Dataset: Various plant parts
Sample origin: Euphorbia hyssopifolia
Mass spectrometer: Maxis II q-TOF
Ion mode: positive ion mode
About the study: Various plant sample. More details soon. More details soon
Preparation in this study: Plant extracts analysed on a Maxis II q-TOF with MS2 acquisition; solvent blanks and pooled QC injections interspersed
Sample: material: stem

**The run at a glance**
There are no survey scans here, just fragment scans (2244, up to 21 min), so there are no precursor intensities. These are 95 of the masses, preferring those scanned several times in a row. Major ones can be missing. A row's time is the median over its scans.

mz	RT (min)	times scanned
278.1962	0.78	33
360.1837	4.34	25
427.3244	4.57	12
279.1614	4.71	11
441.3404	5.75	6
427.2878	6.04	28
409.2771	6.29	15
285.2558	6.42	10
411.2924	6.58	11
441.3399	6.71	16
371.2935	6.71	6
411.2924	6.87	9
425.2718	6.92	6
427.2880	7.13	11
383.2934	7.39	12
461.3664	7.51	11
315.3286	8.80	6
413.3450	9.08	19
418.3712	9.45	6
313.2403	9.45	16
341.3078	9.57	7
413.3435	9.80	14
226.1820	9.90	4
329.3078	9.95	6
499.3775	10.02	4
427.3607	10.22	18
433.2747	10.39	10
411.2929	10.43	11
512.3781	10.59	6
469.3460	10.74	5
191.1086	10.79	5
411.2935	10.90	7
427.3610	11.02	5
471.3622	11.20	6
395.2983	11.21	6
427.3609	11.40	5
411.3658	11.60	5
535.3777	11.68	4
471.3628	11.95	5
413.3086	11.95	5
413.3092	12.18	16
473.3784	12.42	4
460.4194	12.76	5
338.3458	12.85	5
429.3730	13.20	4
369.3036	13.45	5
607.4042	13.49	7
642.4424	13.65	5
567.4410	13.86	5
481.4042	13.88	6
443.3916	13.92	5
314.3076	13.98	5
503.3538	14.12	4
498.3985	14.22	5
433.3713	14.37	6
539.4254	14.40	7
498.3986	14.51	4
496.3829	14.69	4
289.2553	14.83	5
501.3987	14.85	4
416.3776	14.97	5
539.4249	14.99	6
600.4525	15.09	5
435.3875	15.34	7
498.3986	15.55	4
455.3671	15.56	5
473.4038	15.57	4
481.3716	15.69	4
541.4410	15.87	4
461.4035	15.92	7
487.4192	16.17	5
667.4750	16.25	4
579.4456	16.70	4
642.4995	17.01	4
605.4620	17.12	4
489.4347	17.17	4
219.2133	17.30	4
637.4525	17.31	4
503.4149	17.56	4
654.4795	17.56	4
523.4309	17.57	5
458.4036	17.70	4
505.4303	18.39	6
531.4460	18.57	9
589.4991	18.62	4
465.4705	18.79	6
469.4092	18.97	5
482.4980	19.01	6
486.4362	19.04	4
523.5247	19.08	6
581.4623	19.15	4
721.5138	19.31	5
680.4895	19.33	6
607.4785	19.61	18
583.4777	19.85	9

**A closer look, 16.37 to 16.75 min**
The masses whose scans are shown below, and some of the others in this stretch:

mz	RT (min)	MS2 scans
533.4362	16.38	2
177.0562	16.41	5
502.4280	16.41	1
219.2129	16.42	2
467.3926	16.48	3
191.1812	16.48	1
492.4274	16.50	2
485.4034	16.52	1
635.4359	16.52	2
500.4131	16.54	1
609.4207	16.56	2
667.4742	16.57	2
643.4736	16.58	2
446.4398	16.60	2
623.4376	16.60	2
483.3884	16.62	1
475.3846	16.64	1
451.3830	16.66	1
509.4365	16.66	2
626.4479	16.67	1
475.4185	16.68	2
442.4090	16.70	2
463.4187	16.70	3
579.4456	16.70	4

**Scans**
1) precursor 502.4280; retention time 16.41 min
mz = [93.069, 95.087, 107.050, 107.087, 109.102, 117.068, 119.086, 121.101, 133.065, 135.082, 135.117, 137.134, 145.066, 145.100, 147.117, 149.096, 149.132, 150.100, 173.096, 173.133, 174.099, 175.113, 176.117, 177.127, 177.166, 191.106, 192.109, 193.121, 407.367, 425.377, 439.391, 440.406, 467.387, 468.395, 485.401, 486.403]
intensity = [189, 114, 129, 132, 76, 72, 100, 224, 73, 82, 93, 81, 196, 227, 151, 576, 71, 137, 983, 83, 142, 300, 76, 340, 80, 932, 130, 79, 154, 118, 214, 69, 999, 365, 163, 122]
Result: Best ion formula, uncertain: C32H56NO3+. This scan alone may not settle the call. Confidence 0.76.
Annotated peaks:
109.102: C8H13+
119.086: C9H11+
133.065: C9H9O+
135.117: C10H15+
145.066: C10H9O+
149.096: C10H13O+
173.096: C12H13O+
173.133: C13H17+
175.113: C12H15O+
177.127: C12H17O+
191.106: C12H15O2+
407.367: C30H47+
425.377: C30H49O+ (loss of C2H7NO2)
467.387: C32H51O2+ (loss of H2O + NH3)
468.395: C32H52O2+•
485.401: C32H53O3+ (loss of NH3)

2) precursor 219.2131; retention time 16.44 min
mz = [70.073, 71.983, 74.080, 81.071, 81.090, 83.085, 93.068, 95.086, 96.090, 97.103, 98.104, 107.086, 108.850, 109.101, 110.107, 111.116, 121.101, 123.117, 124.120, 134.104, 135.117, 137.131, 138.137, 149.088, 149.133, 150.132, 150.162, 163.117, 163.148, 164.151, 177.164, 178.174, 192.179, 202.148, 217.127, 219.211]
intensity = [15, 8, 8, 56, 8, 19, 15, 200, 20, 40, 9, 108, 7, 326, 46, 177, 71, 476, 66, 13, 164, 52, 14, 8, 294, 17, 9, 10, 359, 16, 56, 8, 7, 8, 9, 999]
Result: Ion formula C16H27+; adduct and structure open. Confidence 1.00.
Annotated peaks:
83.085: C6H11+
95.086: C7H11+
107.086: C8H11+
109.101: C8H13+
111.116: C8H15+
123.117: C9H15+ (loss of C7H12)
135.117: C10H15+ (loss of C6H12)
163.148: C12H19+ (loss of C4H8)
177.164: C13H21+ (loss of C3H6)
219.211: precursor

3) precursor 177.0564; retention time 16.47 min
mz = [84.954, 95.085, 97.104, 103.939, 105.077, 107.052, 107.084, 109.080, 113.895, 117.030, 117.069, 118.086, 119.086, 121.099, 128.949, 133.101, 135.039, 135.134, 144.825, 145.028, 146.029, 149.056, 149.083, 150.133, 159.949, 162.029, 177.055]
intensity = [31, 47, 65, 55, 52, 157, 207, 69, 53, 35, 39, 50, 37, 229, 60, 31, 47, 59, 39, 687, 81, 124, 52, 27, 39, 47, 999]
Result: C10H9O3+; most likely C10H8O3 as [M+H]+. No structure assigned.

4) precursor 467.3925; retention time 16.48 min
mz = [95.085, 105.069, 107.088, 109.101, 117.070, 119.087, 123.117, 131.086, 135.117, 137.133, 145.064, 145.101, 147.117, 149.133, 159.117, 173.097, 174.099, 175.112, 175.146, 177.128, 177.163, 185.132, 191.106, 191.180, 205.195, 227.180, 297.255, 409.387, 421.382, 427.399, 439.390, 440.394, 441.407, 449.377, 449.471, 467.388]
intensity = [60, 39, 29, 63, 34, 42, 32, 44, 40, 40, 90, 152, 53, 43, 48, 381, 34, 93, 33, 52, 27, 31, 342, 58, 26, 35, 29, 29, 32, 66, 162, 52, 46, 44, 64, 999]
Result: Best ion formula, uncertain: C32H51O2+. Confidence 0.72.
Annotated peaks:
95.085: C7H11+
109.101: C8H13+
117.070: C9H9+
123.117: C9H15+
131.086: C10H11+
135.117: C10H15+
137.133: C10H17+
145.064: C10H9O+
145.101: C11H13+
159.117: C12H15+
173.097: C12H13O+
175.112: C12H15O+
177.128: C12H17O+
177.163: C13H21+
185.132: C14H17+
191.106: C12H15O2+
191.180: C14H23+
205.195: C15H25+
227.180: C17H23+
421.382: C31H49+ (loss of CH2O2)
449.377: C32H49O+ (loss of H2O)
467.388: precursor

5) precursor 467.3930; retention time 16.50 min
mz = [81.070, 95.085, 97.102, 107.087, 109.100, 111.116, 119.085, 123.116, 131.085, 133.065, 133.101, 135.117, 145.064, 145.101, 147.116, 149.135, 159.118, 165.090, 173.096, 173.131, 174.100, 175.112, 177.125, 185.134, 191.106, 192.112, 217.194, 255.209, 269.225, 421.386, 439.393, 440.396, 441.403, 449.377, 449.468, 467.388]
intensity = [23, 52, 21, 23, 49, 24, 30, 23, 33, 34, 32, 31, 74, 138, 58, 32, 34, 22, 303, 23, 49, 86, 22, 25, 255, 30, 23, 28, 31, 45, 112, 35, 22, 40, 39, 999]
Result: Ion formula C32H51O2+; adduct and structure open. Confidence 0.99.
Annotated peaks:
81.070: C6H9+
95.085: C7H11+
97.102: C7H13+
119.085: C9H11+
123.116: C9H15+
131.085: C10H11+
133.065: C9H9O+
133.101: C10H13+
135.117: C10H15+
145.064: C10H9O+
145.101: C11H13+
173.096: C12H13O+
175.112: C12H15O+
191.106: C12H15O2+
439.393: C31H51O+ (loss of CO)
449.377: C32H49O+ (loss of H2O)
467.388: precursor

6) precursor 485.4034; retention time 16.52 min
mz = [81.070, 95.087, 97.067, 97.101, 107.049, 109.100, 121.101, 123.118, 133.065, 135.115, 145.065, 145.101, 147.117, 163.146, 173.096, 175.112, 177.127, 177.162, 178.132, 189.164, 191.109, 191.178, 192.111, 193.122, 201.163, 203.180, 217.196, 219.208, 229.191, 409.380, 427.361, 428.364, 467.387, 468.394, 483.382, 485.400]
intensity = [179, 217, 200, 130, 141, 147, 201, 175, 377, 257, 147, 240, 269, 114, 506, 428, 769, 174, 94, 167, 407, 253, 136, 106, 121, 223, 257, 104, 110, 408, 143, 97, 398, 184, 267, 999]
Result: C32H53O3+; most likely C32H52O3 as [M+H]+. No structure assigned. Confidence 0.70. Likely class: Prenol lipids.
Annotated peaks:
81.070: C6H9+
97.101: C7H13+
107.049: C7H7O+
109.100: C8H13+
133.065: C9H9O+
145.065: C10H9O+
145.101: C11H13+
173.096: C12H13O+
175.112: C12H15O+
177.127: C12H17O+
189.164: C14H21+
193.122: C12H17O2+
201.163: C15H21+
203.180: C15H23+
217.196: C16H25+
428.364: C29H48O2+•
467.387: C32H51O2+ (loss of H2O)
485.400: precursor

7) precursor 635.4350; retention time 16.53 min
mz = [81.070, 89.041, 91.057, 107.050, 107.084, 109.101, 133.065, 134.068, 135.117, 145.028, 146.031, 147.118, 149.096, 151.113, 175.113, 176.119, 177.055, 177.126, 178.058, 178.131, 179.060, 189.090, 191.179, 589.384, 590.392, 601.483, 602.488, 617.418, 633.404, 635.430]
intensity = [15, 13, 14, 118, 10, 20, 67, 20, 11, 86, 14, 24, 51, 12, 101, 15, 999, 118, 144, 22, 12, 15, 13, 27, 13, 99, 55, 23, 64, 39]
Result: Best ion formula, uncertain: C40H59O6+. Confidence 0.69.
Annotated peaks:
107.050: C7H7O+
133.065: C9H9O+
145.028: C9H5O2+
149.096: C10H13O+
175.113: C12H15O+
177.055: C10H9O3+
635.430: precursor

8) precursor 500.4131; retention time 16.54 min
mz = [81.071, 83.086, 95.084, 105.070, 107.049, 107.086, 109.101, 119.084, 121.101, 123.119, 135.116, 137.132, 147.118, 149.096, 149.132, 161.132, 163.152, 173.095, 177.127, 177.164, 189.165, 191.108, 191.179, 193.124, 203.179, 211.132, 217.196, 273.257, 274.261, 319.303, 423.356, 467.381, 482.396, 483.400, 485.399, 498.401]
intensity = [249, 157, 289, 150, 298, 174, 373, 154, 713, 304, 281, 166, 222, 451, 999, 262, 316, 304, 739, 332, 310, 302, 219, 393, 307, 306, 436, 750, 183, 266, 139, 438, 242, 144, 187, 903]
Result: C32H54NO3+; most likely C32H50O3 as [M+NH4]+. No structure assigned. Confidence 0.81. Likely class: Prenol lipids.
Annotated peaks:
83.086: C6H11+
105.070: C8H9+
107.049: C7H7O+
107.086: C8H11+
109.101: C8H13+
135.116: C10H15+
137.132: C10H17+
149.096: C10H13O+
161.132: C12H17+
177.127: C12H17O+
177.164: C13H21+
189.165: C14H21+
191.179: C14H23+
203.179: C15H23+
273.257: C20H33+

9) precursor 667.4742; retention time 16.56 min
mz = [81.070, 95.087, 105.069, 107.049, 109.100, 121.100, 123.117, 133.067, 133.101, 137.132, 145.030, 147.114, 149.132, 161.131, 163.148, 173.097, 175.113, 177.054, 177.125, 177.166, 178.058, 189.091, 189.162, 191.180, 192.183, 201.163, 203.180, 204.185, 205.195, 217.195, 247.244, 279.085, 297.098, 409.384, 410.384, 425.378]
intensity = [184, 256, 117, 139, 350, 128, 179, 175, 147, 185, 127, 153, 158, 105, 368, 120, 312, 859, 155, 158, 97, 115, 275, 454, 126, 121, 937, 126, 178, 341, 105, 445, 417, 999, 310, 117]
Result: Fragments with one fitting formula: 163.148 C12H19+, 137.132 C10H17+, 133.101 C10H13+, 123.117 C9H15+, 107.049 C7H7O+, 81.070 C6H9+. Formula: undetermined. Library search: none.

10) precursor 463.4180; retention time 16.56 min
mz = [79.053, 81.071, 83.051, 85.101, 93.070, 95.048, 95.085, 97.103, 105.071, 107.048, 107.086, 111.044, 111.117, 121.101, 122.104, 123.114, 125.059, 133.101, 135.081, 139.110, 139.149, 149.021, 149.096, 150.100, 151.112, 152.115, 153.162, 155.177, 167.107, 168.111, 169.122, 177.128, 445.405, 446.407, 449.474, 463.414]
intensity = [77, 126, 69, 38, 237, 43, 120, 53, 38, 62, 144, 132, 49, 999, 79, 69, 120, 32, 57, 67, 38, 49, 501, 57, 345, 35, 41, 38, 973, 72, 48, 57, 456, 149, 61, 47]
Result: Formula only (level 4): C30H54O3, [M+H]+.
Annotated peaks:
93.070: C7H9+
95.048: C6H7O+
95.085: C7H11+
107.086: C8H11+
111.044: C6H7O2+
111.117: C8H15+
125.059: C7H9O2+
135.081: C9H11O+
149.096: C10H13O+
151.112: C10H15O+
167.107: C10H15O2+
169.122: C10H17O2+
177.128: C12H17O+
445.405: C30H53O2+ (loss of H2O)
463.414: precursor

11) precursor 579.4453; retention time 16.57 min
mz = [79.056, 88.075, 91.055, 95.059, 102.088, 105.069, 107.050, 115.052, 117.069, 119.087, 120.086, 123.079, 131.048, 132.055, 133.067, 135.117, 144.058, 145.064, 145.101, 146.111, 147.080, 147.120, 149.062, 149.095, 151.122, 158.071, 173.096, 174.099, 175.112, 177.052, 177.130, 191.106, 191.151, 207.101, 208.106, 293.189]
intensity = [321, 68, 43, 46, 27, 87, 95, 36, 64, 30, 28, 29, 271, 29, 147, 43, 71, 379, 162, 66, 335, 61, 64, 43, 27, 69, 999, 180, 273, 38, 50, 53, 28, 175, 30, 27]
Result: Fragments with one fitting formula: 158.071 C9H8N3+, 145.101 C11H13+, 117.069 C9H9+, 107.050 C7H7O+, 88.075 C4H10NO+. Formula: undetermined. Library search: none.

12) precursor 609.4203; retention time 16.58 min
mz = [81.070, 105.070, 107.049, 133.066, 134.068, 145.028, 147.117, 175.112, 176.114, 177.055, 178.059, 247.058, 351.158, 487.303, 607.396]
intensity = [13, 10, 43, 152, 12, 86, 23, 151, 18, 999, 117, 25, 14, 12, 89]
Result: Best ion formula, uncertain: C38H57O6+. Confidence 0.85.
Annotated peaks:
107.049: C7H7O+
133.066: C9H9O+
145.028: C9H5O2+
175.112: C12H15O+
177.055: C10H9O3+

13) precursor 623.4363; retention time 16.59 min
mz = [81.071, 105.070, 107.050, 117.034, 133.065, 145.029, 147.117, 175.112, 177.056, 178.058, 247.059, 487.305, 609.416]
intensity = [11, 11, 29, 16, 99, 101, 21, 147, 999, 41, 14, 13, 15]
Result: Best ion formula, uncertain: C39H59O6+. Confidence 0.65.
Annotated peaks:
133.065: C9H9O+
145.029: C9H5O2+
175.112: C12H15O+
177.056: C10H9O3+

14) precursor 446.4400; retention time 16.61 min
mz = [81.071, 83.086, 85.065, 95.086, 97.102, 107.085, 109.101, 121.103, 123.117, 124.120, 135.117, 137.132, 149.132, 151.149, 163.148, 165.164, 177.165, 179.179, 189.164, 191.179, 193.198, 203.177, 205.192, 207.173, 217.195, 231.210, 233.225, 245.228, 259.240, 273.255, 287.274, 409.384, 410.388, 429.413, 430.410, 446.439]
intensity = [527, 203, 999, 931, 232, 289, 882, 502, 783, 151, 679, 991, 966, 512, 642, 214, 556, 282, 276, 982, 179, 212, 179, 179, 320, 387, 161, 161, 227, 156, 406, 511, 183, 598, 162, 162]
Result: C30H56NO+; most likely C30H52O as [M+NH4]+. No structure assigned. Confidence 0.82.
Annotated peaks:
81.071: C6H9+
83.086: C6H11+
85.065: C5H9O+
95.086: C7H11+
97.102: C7H13+
107.085: C8H11+
109.101: C8H13+
123.117: C9H15+
135.117: C10H15+
137.132: C10H17+
151.149: C11H19+
163.148: C12H19+
165.164: C12H21+
177.165: C13H21+
179.179: C13H23+
189.164: C14H21+
191.179: C14H23+
217.195: C16H25+
231.210: C17H27+
245.228: C18H29+
287.274: C21H35+
446.439: precursor

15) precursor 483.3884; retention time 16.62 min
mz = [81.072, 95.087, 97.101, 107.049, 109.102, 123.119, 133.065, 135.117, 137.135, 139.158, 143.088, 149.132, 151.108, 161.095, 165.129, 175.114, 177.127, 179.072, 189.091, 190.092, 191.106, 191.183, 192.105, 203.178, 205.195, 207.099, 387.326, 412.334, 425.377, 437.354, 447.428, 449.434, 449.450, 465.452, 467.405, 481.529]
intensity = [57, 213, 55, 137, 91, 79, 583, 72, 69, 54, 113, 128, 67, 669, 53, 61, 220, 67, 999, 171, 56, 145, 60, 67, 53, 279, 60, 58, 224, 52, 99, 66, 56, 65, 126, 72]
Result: Ion formula C32H51O3+; adduct and structure open. This scan alone may not settle the call. Confidence 0.95.
Annotated peaks:
97.101: C7H13+
107.049: C7H7O+
109.102: C8H13+
133.065: C9H9O+
135.117: C10H15+
161.095: C11H13O+
177.127: C12H17O+
189.091: C12H13O2+
191.106: C12H15O2+
205.195: C15H25+
387.326: C26H43O2+ (loss of C6H8O)
425.377: C30H49O+ (loss of C2H2O2)

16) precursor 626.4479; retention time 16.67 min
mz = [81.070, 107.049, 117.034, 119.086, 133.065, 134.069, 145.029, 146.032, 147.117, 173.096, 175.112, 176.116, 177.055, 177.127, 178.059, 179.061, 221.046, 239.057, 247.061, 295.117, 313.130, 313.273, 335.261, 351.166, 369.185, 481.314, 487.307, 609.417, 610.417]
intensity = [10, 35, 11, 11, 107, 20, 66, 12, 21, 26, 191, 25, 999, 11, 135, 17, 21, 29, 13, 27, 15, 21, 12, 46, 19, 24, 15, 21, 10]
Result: C38H60NO6+; most likely C38H56O6 as [M+NH4]+. No structure assigned. Confidence 0.79.
Annotated peaks:
133.065: C9H9O+
145.029: C9H5O2+
175.112: C12H15O+
177.055: C10H9O3+

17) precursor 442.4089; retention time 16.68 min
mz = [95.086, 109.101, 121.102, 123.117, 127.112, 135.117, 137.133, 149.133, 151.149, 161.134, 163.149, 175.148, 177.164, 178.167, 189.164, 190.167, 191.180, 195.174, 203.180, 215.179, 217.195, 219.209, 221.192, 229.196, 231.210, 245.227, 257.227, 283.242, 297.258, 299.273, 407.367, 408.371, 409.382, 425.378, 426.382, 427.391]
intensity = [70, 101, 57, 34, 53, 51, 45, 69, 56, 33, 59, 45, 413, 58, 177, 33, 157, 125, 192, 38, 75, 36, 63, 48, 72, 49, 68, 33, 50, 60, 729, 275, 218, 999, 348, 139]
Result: Ion formula C30H52NO+; adduct and structure open. Another ion of the same compound would help confirm this. Confidence 0.97.
Annotated peaks:
95.086: C7H11+
109.101: C8H13+
127.112: C8H15O+
135.117: C10H15+
137.133: C10H17+
151.149: C11H19+
163.149: C12H19+
175.148: C13H19+
177.164: C13H21+
189.164: C14H21+
191.180: C14H23+
195.174: C13H23O+
203.180: C15H23+
217.195: C16H25+
229.196: C17H25+
231.210: C17H27+
245.227: C18H29+
257.227: C19H29+
297.258: C22H33+
299.273: C22H35+
407.367: C30H47+ (loss of H2O + NH3)
425.378: C30H49O+ (loss of NH3)

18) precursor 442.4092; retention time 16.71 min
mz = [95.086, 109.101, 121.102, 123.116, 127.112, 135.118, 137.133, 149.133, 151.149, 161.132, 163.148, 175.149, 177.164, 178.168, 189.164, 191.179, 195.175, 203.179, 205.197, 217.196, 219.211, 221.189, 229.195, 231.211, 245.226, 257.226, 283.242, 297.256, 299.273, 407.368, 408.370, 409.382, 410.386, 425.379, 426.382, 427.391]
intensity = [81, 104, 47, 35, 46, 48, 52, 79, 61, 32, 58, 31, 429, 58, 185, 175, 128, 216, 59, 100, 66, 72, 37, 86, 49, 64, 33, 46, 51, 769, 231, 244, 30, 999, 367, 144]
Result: Ion formula C30H52NO+; adduct and structure open. Another ion of the same compound would help confirm this. Confidence 0.91.
Annotated peaks:
95.086: C7H11+
109.101: C8H13+
127.112: C8H15O+
135.118: C10H15+
137.133: C10H17+
151.149: C11H19+
163.148: C12H19+
177.164: C13H21+
189.164: C14H21+
191.179: C14H23+
195.175: C13H23O+
203.179: C15H23+
217.196: C16H25+
219.211: C16H27+
221.189: C15H25O+
231.211: C17H27+
245.226: C18H29+
257.226: C19H29+
299.273: C22H35+
407.368: C30H47+ (loss of H2O + NH3)
425.379: C30H49O+ (loss of NH3)

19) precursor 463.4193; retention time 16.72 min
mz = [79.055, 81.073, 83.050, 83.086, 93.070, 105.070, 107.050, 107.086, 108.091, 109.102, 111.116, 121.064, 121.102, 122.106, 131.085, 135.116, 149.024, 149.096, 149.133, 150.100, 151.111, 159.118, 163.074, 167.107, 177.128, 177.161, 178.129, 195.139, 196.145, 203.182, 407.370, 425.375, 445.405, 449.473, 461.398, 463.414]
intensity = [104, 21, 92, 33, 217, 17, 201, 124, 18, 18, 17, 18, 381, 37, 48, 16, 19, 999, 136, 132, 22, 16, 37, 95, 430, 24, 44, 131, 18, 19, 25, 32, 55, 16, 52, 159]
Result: Best ion formula, uncertain: C30H55O3+. Confidence 0.65.
Annotated peaks:
93.070: C7H9+
107.050: C7H7O+
107.086: C8H11+
131.085: C10H11+
149.096: C10H13O+
167.107: C10H15O2+
177.128: C12H17O+
195.139: C12H19O2+
445.405: C30H53O2+ (loss of H2O)
463.414: precursor

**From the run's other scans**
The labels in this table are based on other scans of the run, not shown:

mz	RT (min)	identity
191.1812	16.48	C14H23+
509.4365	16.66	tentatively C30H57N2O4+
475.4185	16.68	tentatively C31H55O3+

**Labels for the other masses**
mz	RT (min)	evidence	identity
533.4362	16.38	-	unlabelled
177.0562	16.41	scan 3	probably C10H8O3 [M+H]+
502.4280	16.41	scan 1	tentatively C32H56NO3+
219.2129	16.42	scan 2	C16H27+
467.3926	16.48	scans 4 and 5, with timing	probably [M+H-H2O]+ of the molecule that gives 485.4034 (C32H52O3)
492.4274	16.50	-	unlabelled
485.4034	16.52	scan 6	probably C32H52O3 [M+H]+
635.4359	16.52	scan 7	tentatively C40H59O6+
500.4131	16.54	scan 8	probably C32H50O3 [M+NH4]+
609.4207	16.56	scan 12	tentatively C38H57O6+
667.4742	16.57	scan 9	unlabelled
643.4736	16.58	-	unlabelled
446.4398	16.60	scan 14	probably C30H52O [M+NH4]+
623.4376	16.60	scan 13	tentatively C39H59O6+
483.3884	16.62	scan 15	probably C32H51O3+
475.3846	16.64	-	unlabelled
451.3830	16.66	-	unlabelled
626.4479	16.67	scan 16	probably C38H56O6 [M+NH4]+
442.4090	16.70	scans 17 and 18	probably C30H52NO+
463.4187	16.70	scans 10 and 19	probably C30H54O3 [M+H]+
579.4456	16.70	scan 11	unlabelled

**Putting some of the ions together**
- At 16.52 min, 2 masses probably come from one molecule, C32H52O3: 485.4034 [M+H]+ and 467.3926 [M+H-H2O]+.